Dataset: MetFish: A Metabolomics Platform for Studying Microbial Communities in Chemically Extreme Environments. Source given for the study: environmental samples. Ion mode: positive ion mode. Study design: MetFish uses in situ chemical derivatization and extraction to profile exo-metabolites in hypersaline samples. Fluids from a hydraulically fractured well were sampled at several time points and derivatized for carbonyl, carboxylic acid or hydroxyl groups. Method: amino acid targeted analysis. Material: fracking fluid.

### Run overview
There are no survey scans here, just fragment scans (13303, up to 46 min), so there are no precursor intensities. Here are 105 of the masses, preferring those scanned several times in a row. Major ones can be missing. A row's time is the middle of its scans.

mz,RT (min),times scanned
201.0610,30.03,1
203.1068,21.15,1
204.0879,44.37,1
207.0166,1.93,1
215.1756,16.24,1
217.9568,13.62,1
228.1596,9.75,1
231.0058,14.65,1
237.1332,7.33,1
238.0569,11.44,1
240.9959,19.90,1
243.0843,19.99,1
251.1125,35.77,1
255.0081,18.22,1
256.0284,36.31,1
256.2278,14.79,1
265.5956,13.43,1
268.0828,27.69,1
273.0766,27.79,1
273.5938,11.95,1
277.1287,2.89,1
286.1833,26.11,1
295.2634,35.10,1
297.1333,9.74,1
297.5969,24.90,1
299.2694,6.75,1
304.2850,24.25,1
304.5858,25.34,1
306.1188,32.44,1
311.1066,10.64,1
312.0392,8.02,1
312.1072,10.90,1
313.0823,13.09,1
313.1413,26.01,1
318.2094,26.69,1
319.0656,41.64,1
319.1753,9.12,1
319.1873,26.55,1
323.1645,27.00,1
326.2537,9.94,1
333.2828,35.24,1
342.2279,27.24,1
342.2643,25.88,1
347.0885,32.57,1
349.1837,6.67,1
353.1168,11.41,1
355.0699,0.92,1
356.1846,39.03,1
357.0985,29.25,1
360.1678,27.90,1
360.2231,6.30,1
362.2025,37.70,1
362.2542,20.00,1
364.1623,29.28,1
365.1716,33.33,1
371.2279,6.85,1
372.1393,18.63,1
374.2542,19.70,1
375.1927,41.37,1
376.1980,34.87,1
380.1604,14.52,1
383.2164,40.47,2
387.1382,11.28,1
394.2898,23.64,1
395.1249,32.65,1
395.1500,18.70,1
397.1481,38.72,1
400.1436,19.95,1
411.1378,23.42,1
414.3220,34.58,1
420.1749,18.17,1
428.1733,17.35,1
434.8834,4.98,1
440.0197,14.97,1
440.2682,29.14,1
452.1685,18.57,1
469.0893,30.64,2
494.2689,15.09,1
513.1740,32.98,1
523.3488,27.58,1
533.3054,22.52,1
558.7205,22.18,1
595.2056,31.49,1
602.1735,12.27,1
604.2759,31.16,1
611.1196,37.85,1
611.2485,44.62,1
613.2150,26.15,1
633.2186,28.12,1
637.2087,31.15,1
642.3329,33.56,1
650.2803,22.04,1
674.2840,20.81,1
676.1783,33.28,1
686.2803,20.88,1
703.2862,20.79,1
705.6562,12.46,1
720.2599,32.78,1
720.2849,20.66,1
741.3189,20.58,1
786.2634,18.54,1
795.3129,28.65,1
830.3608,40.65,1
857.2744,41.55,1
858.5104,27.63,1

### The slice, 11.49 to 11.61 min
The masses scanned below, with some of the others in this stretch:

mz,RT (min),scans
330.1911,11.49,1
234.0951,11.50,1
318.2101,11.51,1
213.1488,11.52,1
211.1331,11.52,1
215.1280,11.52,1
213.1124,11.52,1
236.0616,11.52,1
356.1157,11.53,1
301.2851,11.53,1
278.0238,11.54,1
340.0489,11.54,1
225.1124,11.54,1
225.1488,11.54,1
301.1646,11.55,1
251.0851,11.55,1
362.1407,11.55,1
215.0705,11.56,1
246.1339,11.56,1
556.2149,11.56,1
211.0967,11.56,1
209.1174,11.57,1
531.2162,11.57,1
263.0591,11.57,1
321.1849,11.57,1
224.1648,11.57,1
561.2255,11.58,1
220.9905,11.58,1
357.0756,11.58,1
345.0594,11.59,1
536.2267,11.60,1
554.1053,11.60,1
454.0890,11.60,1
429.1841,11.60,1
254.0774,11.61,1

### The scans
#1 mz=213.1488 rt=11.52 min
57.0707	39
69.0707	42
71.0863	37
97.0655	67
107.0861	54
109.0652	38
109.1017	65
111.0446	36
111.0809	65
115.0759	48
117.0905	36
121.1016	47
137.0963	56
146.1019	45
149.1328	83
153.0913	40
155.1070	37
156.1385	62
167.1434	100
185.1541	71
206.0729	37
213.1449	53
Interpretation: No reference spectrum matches. Formula: undetermined. Mass differences fit CO to 185.1541, CH2O2 to 167.1434, CH2O2 + H2O to 149.1328. Low-mass fragments fit 149.1328 C11H17+, 121.1016 C9H13+, 115.0759 C6H11O2+, 111.0809 C7H11O+, 111.0446 C6H7O2+, 109.1017 C8H13+, 109.0652 C7H9O+, 107.0861 C8H11+, 97.0655 C6H9O+, 71.0863 C5H11+, 69.0707 C5H9+, 57.0707 C4H9+.

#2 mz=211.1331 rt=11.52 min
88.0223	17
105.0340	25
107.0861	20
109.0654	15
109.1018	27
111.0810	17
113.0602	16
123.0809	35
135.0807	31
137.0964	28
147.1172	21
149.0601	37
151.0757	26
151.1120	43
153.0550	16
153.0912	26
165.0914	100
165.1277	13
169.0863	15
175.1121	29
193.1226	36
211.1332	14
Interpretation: Ion formula C12H19O3+; adduct and structure open. Confidence 1.00.
Annotated peaks:
- 211.1332 = C12H19O3+ (precursor)
- 193.1226 = C12H17O2+ (loss of H2O)
- 175.1121 = C12H15O+ (loss of 2 H2O)
- 169.0863 = C9H13O3+ (loss of C3H6)
- 165.1277 = C11H17O+ (loss of CH2O2)
- 165.0914 = C10H13O2+ (loss of C2H6O)
- 153.0912 = C9H13O2+ (loss of C3H6O)
- 153.0550 = C8H9O3+ (loss of C4H10)
- 151.1120 = C10H15O+ (loss of C2H4O2)
- 151.0757 = C9H11O2+ (loss of C3H8O)
- 149.0601 = C9H9O2+
- 147.1172 = C11H15+ (loss of CH2O2 + H2O)
- 137.0964 = C9H13O+ (loss of C3H6O2)
- 135.0807 = C9H11O+ (loss of C3H8O2)
- 123.0809 = C8H11O+ (loss of C4H8O2)
- 113.0602 = C6H9O2+ (loss of C6H10O)
- 111.0810 = C7H11O+
- 109.1018 = C8H13+
- 109.0654 = C7H9O+
- 107.0861 = C8H11+
- 105.0340 = C7H5O+

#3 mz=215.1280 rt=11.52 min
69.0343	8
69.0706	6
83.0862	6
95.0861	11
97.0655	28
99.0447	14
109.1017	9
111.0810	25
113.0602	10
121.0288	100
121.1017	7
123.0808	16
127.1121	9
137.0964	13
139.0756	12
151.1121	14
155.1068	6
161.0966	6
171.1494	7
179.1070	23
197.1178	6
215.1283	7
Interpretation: Likely formula C11H18O4 ([M+H]+, ion C11H19O4+). Confidence 0.96.
Annotated peaks:
- 215.1283 = C11H19O4+ (precursor)
- 197.1178 = C11H17O3+ (loss of H2O)
- 179.1070 = C11H15O2+ (loss of 2 H2O)
- 161.0966 = C11H13O+ (loss of 3 H2O)
- 155.1068 = C9H15O2+ (loss of C2H4O2)
- 151.1121 = C10H15O+ (loss of CH2O2 + H2O)
- 139.0756 = C8H11O2+ (loss of C3H8O2)
- 137.0964 = C9H13O+ (loss of C2H6O3)
- 127.1121 = C8H15O+ (loss of C3H4O3)
- 123.0808 = C8H11O+ (loss of C3H8O3)
- 121.1017 = C9H13+ (loss of C2H6O4)
- 113.0602 = C6H9O2+
- 111.0810 = C7H11O+
- 109.1017 = C8H13+
- 99.0447 = C5H7O2+
- 97.0655 = C6H9O+
- 95.0861 = C7H11+
- 83.0862 = C6H11+
- 69.0706 = C5H9+
- 69.0343 = C4H5O+

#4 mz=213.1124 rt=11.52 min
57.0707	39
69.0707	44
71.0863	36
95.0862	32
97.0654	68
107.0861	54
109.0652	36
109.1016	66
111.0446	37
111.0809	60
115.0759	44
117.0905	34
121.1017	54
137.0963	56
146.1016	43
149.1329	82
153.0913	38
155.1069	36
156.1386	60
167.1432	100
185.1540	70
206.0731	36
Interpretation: Likely formula C11H16O4 ([M+H]+, ion C11H17O4+). Confidence 0.92.
Annotated peaks:
- 155.1069 = C9H15O2+ (loss of C2H2O2)
- 153.0913 = C9H13O2+ (loss of C2H4O2)
- 137.0963 = C9H13O+ (loss of C2H4O3)
- 121.1017 = C9H13+ (loss of C2H4O4)
- 115.0759 = C6H11O2+ (loss of C5H6O2)
- 111.0809 = C7H11O+
- 111.0446 = C6H7O2+
- 109.1016 = C8H13+
- 109.0652 = C7H9O+
- 107.0861 = C8H11+
- 97.0654 = C6H9O+
- 95.0862 = C7H11+
- 71.0863 = C5H11+
- 69.0707 = C5H9+
- 57.0707 = C4H9+

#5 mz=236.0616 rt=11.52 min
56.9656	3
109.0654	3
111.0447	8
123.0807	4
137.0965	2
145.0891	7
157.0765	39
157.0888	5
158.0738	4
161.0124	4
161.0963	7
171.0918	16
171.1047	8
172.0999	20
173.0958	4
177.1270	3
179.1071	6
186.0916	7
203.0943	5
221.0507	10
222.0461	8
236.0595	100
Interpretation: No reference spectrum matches. Formula: undetermined. Low-mass fragments fit 157.0765 C10H9N2+.

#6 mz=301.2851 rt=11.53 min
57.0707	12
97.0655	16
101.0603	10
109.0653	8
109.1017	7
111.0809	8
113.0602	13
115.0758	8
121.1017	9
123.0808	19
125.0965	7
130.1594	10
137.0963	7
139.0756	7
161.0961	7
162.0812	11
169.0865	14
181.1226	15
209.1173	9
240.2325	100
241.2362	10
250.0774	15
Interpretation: Likely formula C17H36N2O2 ([M+H]+, ion C17H37N2O2+). Confidence 0.74.
Possible structures (probability):
- 38% lauramidopropyl dimethylamine oxide, CCCCCCCCCCCC(=O)NCCC[N+](C)(C)[O-] as [M+H]+
- 4% 3-(dodecanoylamino)propyl-hydroxy-dimethylazanium, CCCCCCCCCCCC(=O)NCCC[N+](C)(C)O as [M]+
- 58% none of these
Annotated peaks:
- 240.2325 = C15H30NO+ (loss of C2H7NO)
- 139.0756 = C8H11O2+
- 137.0963 = C9H13O+
- 130.1594 = C8H20N+
- 125.0965 = C8H13O+
- 123.0808 = C8H11O+
- 121.1017 = C9H13+
- 115.0758 = C6H11O2+
- 113.0602 = C6H9O2+
- 111.0809 = C7H11O+
- 109.1017 = C8H13+
- 109.0653 = C7H9O+
- 101.0603 = C5H9O2+
- 97.0655 = C6H9O+
- 57.0707 = C4H9+

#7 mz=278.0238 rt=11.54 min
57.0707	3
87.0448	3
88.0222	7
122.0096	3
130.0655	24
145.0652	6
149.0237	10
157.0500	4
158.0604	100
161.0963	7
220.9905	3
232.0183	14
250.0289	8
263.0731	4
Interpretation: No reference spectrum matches. Tentative formulas, best first: C11H8N3O4S+, score 0.74. Top candidate: [M+H]+ of C11H7N3O4S. Under C11H8N3O4S+: fragment formulas: 250.0289 C10H8N3O3S+, 232.0183 C10H6N3O2S+, 158.0604 C10H8NO+, 149.0237 C8H5O3+, 130.0655 C9H8N+. Mass differences fit CH2O2 to 232.0183.

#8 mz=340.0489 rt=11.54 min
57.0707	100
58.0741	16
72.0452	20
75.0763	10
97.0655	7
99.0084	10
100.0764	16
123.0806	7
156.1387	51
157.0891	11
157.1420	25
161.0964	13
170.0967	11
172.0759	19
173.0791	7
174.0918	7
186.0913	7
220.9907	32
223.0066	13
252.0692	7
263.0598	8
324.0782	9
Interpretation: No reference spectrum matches. Formula: undetermined. Low-mass fragments fit 100.0764 C5H10NO+, 99.0084 C4H3O3+, 97.0655 C6H9O+, 72.0452 C3H6NO+, 57.0707 C4H9+.

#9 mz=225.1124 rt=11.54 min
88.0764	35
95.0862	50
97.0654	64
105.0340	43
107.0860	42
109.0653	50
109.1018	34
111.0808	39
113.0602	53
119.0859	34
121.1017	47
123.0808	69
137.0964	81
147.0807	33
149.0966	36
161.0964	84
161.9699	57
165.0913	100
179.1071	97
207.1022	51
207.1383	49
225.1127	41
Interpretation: Ion formula C12H17O4+; adduct and structure open. Confidence 1.00.
Annotated peaks:
- 225.1127 = C12H17O4+ (precursor)
- 207.1022 = C12H15O3+ (loss of H2O)
- 179.1071 = C11H15O2+ (loss of CH2O2)
- 165.0913 = C10H13O2+ (loss of C2H4O2)
- 161.0964 = C11H13O+ (loss of CH2O2 + H2O)
- 149.0966 = C10H13O+ (loss of C2H4O3)
- 147.0807 = C10H11O+ (loss of C2H6O3)
- 137.0964 = C9H13O+ (loss of C3H4O3)
- 123.0808 = C8H11O+
- 121.1017 = C9H13+
- 119.0859 = C9H11+
- 113.0602 = C6H9O2+
- 111.0808 = C7H11O+
- 109.1018 = C8H13+
- 109.0653 = C7H9O+
- 107.0860 = C8H11+
- 105.0340 = C7H5O+
- 97.0654 = C6H9O+
- 95.0862 = C7H11+

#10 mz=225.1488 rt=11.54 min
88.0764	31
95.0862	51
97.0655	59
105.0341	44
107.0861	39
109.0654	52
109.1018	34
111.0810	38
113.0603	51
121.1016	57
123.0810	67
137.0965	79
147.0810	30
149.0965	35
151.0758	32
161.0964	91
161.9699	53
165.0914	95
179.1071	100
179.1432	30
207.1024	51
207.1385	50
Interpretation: Ion formula C13H21O3+; adduct and structure open. Confidence 1.00.
Annotated peaks:
- 207.1385 = C13H19O2+ (loss of H2O)
- 179.1432 = C12H19O+ (loss of CH2O2)
- 179.1071 = C11H15O2+ (loss of C2H6O)
- 165.0914 = C10H13O2+ (loss of C3H8O)
- 161.0964 = C11H13O+
- 151.0758 = C9H11O2+ (loss of C4H10O)
- 149.0965 = C10H13O+ (loss of C3H8O2)
- 147.0810 = C10H11O+
- 137.0965 = C9H13O+ (loss of C4H8O2)
- 123.0810 = C8H11O+
- 121.1016 = C9H13+
- 113.0603 = C6H9O2+
- 111.0810 = C7H11O+
- 109.1018 = C8H13+
- 109.0654 = C7H9O+
- 107.0861 = C8H11+
- 105.0341 = C7H5O+
- 97.0655 = C6H9O+
- 95.0862 = C7H11+

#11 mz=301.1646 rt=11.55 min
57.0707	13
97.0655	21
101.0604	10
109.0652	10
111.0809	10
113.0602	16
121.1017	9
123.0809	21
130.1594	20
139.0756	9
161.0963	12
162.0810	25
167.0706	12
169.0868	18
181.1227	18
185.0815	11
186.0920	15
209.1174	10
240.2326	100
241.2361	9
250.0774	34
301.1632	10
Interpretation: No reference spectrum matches. Formula: undetermined. Low-mass fragments fit 130.1594 C8H20N+, 123.0809 C8H11O+, 121.1017 C9H13+, 113.0602 C6H9O2+, 111.0809 C7H11O+, 109.0652 C7H9O+, 101.0604 C5H9O2+, 97.0655 C6H9O+, 57.0707 C4H9+.

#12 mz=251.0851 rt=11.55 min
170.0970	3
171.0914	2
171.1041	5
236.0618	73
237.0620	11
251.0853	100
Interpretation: Likely Dansylamide, CN(C)c1cccc2c(S(N)(=O)=O)cccc12 (C12H14N2O2S, [M+H]+). Confidence 0.78. Likely class: Naphthalenes.
Possible structures for C12H14N2O2S [M+H]+ (probability):
- 78% Dansylamide, CN(C)c1cccc2c(S(N)(=O)=O)cccc12
- 22% none of these
Annotated peaks:
- 251.0853 = C12H15N2O2S+ (precursor)
- 236.0618 = C11H12N2O2S+•

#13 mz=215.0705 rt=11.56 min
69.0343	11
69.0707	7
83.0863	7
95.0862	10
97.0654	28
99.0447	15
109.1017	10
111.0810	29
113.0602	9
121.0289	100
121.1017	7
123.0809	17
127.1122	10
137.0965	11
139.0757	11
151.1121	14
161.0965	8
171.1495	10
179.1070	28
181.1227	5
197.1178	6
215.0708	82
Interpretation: Likely formula C13H10O3 ([M+H]+, ion C13H11O3+).

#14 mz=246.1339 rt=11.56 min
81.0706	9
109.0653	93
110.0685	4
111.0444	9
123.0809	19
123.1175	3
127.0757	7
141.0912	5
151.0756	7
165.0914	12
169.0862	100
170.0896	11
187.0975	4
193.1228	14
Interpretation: Likely formula C11H16O5 ([M+NH4]+, ion C11H20NO5+). Confidence 0.97.
Annotated peaks:
- 187.0975 = C9H15O4+ (loss of C2H5NO)
- 169.0862 = C9H13O3+ (loss of C2H7NO2)
- 165.0914 = C10H13O2+
- 151.0756 = C9H11O2+
- 141.0912 = C8H13O2+
- 127.0757 = C7H11O2+
- 123.0809 = C8H11O+
- 111.0444 = C6H7O2+
- 109.0653 = C7H9O+
- 81.0706 = C6H9+

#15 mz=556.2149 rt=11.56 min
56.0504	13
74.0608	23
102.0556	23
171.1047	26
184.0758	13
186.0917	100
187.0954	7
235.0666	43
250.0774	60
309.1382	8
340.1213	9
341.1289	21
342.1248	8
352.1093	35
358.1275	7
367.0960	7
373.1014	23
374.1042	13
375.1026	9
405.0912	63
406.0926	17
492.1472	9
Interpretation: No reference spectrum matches. Formula: undetermined. Low-mass fragments fit 102.0556 C4H8NO2+, 74.0608 C3H8NO+, 56.0504 C3H6N+.

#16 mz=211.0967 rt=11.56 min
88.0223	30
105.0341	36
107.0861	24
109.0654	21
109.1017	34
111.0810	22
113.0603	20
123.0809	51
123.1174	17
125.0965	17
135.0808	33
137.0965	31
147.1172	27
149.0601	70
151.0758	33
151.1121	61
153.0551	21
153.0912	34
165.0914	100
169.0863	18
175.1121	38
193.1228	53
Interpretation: Ion formula C11H15O4+; adduct and structure open. Confidence 1.00.
Annotated peaks:
- 169.0863 = C9H13O3+ (loss of C2H2O)
- 165.0914 = C10H13O2+ (loss of CH2O2)
- 153.0912 = C9H13O2+ (loss of C2H2O2)
- 153.0551 = C8H9O3+ (loss of C3H6O)
- 151.0758 = C9H11O2+ (loss of C2H4O2)
- 149.0601 = C9H9O2+ (loss of C2H6O2)
- 137.0965 = C9H13O+ (loss of C2H2O3)
- 135.0808 = C9H11O+ (loss of C2H4O3)
- 125.0965 = C8H13O+ (loss of C3H2O3)
- 123.1174 = C9H15+ (loss of C2O4)
- 123.0809 = C8H11O+ (loss of C3H4O3)
- 113.0603 = C6H9O2+ (loss of C5H6O2)
- 111.0810 = C7H11O+
- 109.1017 = C8H13+
- 109.0654 = C7H9O+
- 107.0861 = C8H11+
- 105.0341 = C7H5O+

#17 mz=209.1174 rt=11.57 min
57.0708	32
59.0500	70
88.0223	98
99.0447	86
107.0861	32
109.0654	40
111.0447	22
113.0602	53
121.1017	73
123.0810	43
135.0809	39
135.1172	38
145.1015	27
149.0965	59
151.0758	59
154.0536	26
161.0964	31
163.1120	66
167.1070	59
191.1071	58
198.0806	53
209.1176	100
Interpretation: Ion formula C12H17O3+; adduct and structure open. Confidence 1.00.
Annotated peaks:
- 209.1176 = C12H17O3+ (precursor)
- 191.1071 = C12H15O2+ (loss of H2O)
- 167.1070 = C10H15O2+ (loss of C2H2O)
- 163.1120 = C11H15O+ (loss of CH2O2)
- 161.0964 = C11H13O+ (loss of CH4O2)
- 151.0758 = C9H11O2+ (loss of C3H6O)
- 149.0965 = C10H13O+ (loss of C2H4O2)
- 145.1015 = C11H13+ (loss of CH2O2 + H2O)
- 135.1172 = C10H15+ (loss of C2H2O3)
- 135.0809 = C9H11O+ (loss of C3H6O2)
- 123.0810 = C8H11O+ (loss of C4H6O2)
- 121.1017 = C9H13+ (loss of C3H4O3)
- 113.0602 = C6H9O2+ (loss of C6H8O)
- 111.0447 = C6H7O2+ (loss of C6H10O)
- 109.0654 = C7H9O+
- 107.0861 = C8H11+
- 99.0447 = C5H7O2+
- 59.0500 = C3H7O+
- 57.0708 = C4H9+

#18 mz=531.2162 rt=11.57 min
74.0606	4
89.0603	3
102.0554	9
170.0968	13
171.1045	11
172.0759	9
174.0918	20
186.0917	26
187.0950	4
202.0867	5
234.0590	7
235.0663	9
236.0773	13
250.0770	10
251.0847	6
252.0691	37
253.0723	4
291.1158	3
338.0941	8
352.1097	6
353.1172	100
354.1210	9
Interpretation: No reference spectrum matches. Formula: undetermined. Low-mass fragments fit 102.0554 C4H8NO2+.

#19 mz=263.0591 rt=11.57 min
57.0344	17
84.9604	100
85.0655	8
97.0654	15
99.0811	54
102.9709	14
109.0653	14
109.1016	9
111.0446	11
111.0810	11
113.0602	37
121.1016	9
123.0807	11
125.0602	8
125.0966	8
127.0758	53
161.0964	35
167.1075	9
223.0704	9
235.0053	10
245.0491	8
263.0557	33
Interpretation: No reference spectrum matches. Formula: undetermined. Low-mass fragments fit 127.0758 C7H11O2+, 125.0966 C8H13O+, 125.0602 C7H9O2+, 121.1016 C9H13+, 113.0602 C6H9O2+, 111.0810 C7H11O+, 111.0446 C6H7O2+, 109.1016 C8H13+, 109.0653 C7H9O+, 99.0811 C6H11O+, 97.0654 C6H9O+, 85.0655 C5H9O+, 57.0344 C3H5O+.

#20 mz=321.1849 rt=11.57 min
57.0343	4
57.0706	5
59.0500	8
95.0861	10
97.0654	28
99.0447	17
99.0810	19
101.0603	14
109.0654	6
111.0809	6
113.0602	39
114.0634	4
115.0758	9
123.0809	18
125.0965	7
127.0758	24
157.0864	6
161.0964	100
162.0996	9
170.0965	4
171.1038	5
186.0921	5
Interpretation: The ion at 161.0964 would be the monomer if this is a proton-bound dimer. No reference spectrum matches. Tentative formulas, best first: C22H25O2+, score 0.76; C14H29N2O4S+, score 0.12. Under C22H25O2+: assigned product ions: 161.0964 C11H13O+, 127.0758 C7H11O2+, 125.0965 C8H13O+, 123.0809 C8H11O+, 115.0758 C6H11O2+, 113.0602 C6H9O2+, 111.0809 C7H11O+, 109.0654 C7H9O+, 101.0603 C5H9O2+, 99.0810 C6H11O+, 99.0447 C5H7O2+, 97.0654 C6H9O+, 95.0861 C7H11+, 59.0500 C3H7O+, 57.0706 C4H9+, 57.0343 C3H5O+.

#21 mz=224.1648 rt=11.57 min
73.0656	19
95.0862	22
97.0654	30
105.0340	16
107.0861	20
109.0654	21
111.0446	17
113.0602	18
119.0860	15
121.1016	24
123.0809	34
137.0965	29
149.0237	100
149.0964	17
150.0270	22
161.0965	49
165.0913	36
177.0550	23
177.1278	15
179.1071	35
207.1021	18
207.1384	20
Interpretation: Ion formula probably C13H22NO2+. Confidence 0.81.
Annotated peaks:
- 207.1384 = C13H19O2+ (loss of NH3)
- 179.1071 = C11H15O2+ (loss of C2H7N)
- 177.1278 = C12H17O+ (loss of CH5NO)
- 165.0913 = C10H13O2+ (loss of C3H9N)
- 161.0965 = C11H13O+
- 149.0964 = C10H13O+ (loss of C3H9NO)
- 137.0965 = C9H13O+ (loss of C4H9NO)
- 123.0809 = C8H11O+
- 121.1016 = C9H13+
- 119.0860 = C9H11+
- 113.0602 = C6H9O2+
- 111.0446 = C6H7O2+
- 109.0654 = C7H9O+
- 107.0861 = C8H11+
- 105.0340 = C7H5O+
- 97.0654 = C6H9O+
- 95.0862 = C7H11+
- 73.0656 = C4H9O+

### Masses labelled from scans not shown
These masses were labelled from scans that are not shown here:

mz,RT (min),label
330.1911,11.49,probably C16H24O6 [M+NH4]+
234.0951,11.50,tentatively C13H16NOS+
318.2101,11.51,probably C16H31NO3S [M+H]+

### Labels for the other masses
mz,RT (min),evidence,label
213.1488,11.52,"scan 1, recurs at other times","unlabelled (perhaps background, or a peak's tail)"
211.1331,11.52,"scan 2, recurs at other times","C12H19O3+ (perhaps background, or a peak's tail)"
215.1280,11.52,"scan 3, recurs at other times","probably C11H18O4 [M+H]+ (perhaps background, or a peak's tail)"
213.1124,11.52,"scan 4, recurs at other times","probably C11H16O4 [M+H]+ (perhaps background, or a peak's tail)"
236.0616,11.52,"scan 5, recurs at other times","unlabelled (perhaps background, or a peak's tail)"
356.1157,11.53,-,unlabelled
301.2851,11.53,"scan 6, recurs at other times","probably C17H36N2O2 [M+H]+ (perhaps background, or a peak's tail)"
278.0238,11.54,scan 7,unlabelled
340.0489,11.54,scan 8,unlabelled
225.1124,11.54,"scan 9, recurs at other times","C12H17O4+ (perhaps background, or a peak's tail)"
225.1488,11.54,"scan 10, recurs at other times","C13H21O3+ (perhaps background, or a peak's tail)"
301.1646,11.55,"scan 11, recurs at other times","unlabelled (perhaps background, or a peak's tail)"
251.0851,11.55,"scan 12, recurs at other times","likely Dansylamide, C12H14N2O2S [M+H]+ (perhaps background, or a peak's tail)"
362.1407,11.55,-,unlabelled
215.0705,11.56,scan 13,probably C13H10O3 [M+H]+
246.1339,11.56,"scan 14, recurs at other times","probably C11H16O5 [M+NH4]+ (perhaps background, or a peak's tail)"
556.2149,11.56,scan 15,unlabelled
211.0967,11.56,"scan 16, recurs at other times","C11H15O4+ (perhaps background, or a peak's tail)"
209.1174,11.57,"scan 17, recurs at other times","C12H17O3+ (perhaps background, or a peak's tail)"
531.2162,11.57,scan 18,unlabelled
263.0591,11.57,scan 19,unlabelled
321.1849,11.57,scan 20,unlabelled
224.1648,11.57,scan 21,tentatively C13H22NO2+
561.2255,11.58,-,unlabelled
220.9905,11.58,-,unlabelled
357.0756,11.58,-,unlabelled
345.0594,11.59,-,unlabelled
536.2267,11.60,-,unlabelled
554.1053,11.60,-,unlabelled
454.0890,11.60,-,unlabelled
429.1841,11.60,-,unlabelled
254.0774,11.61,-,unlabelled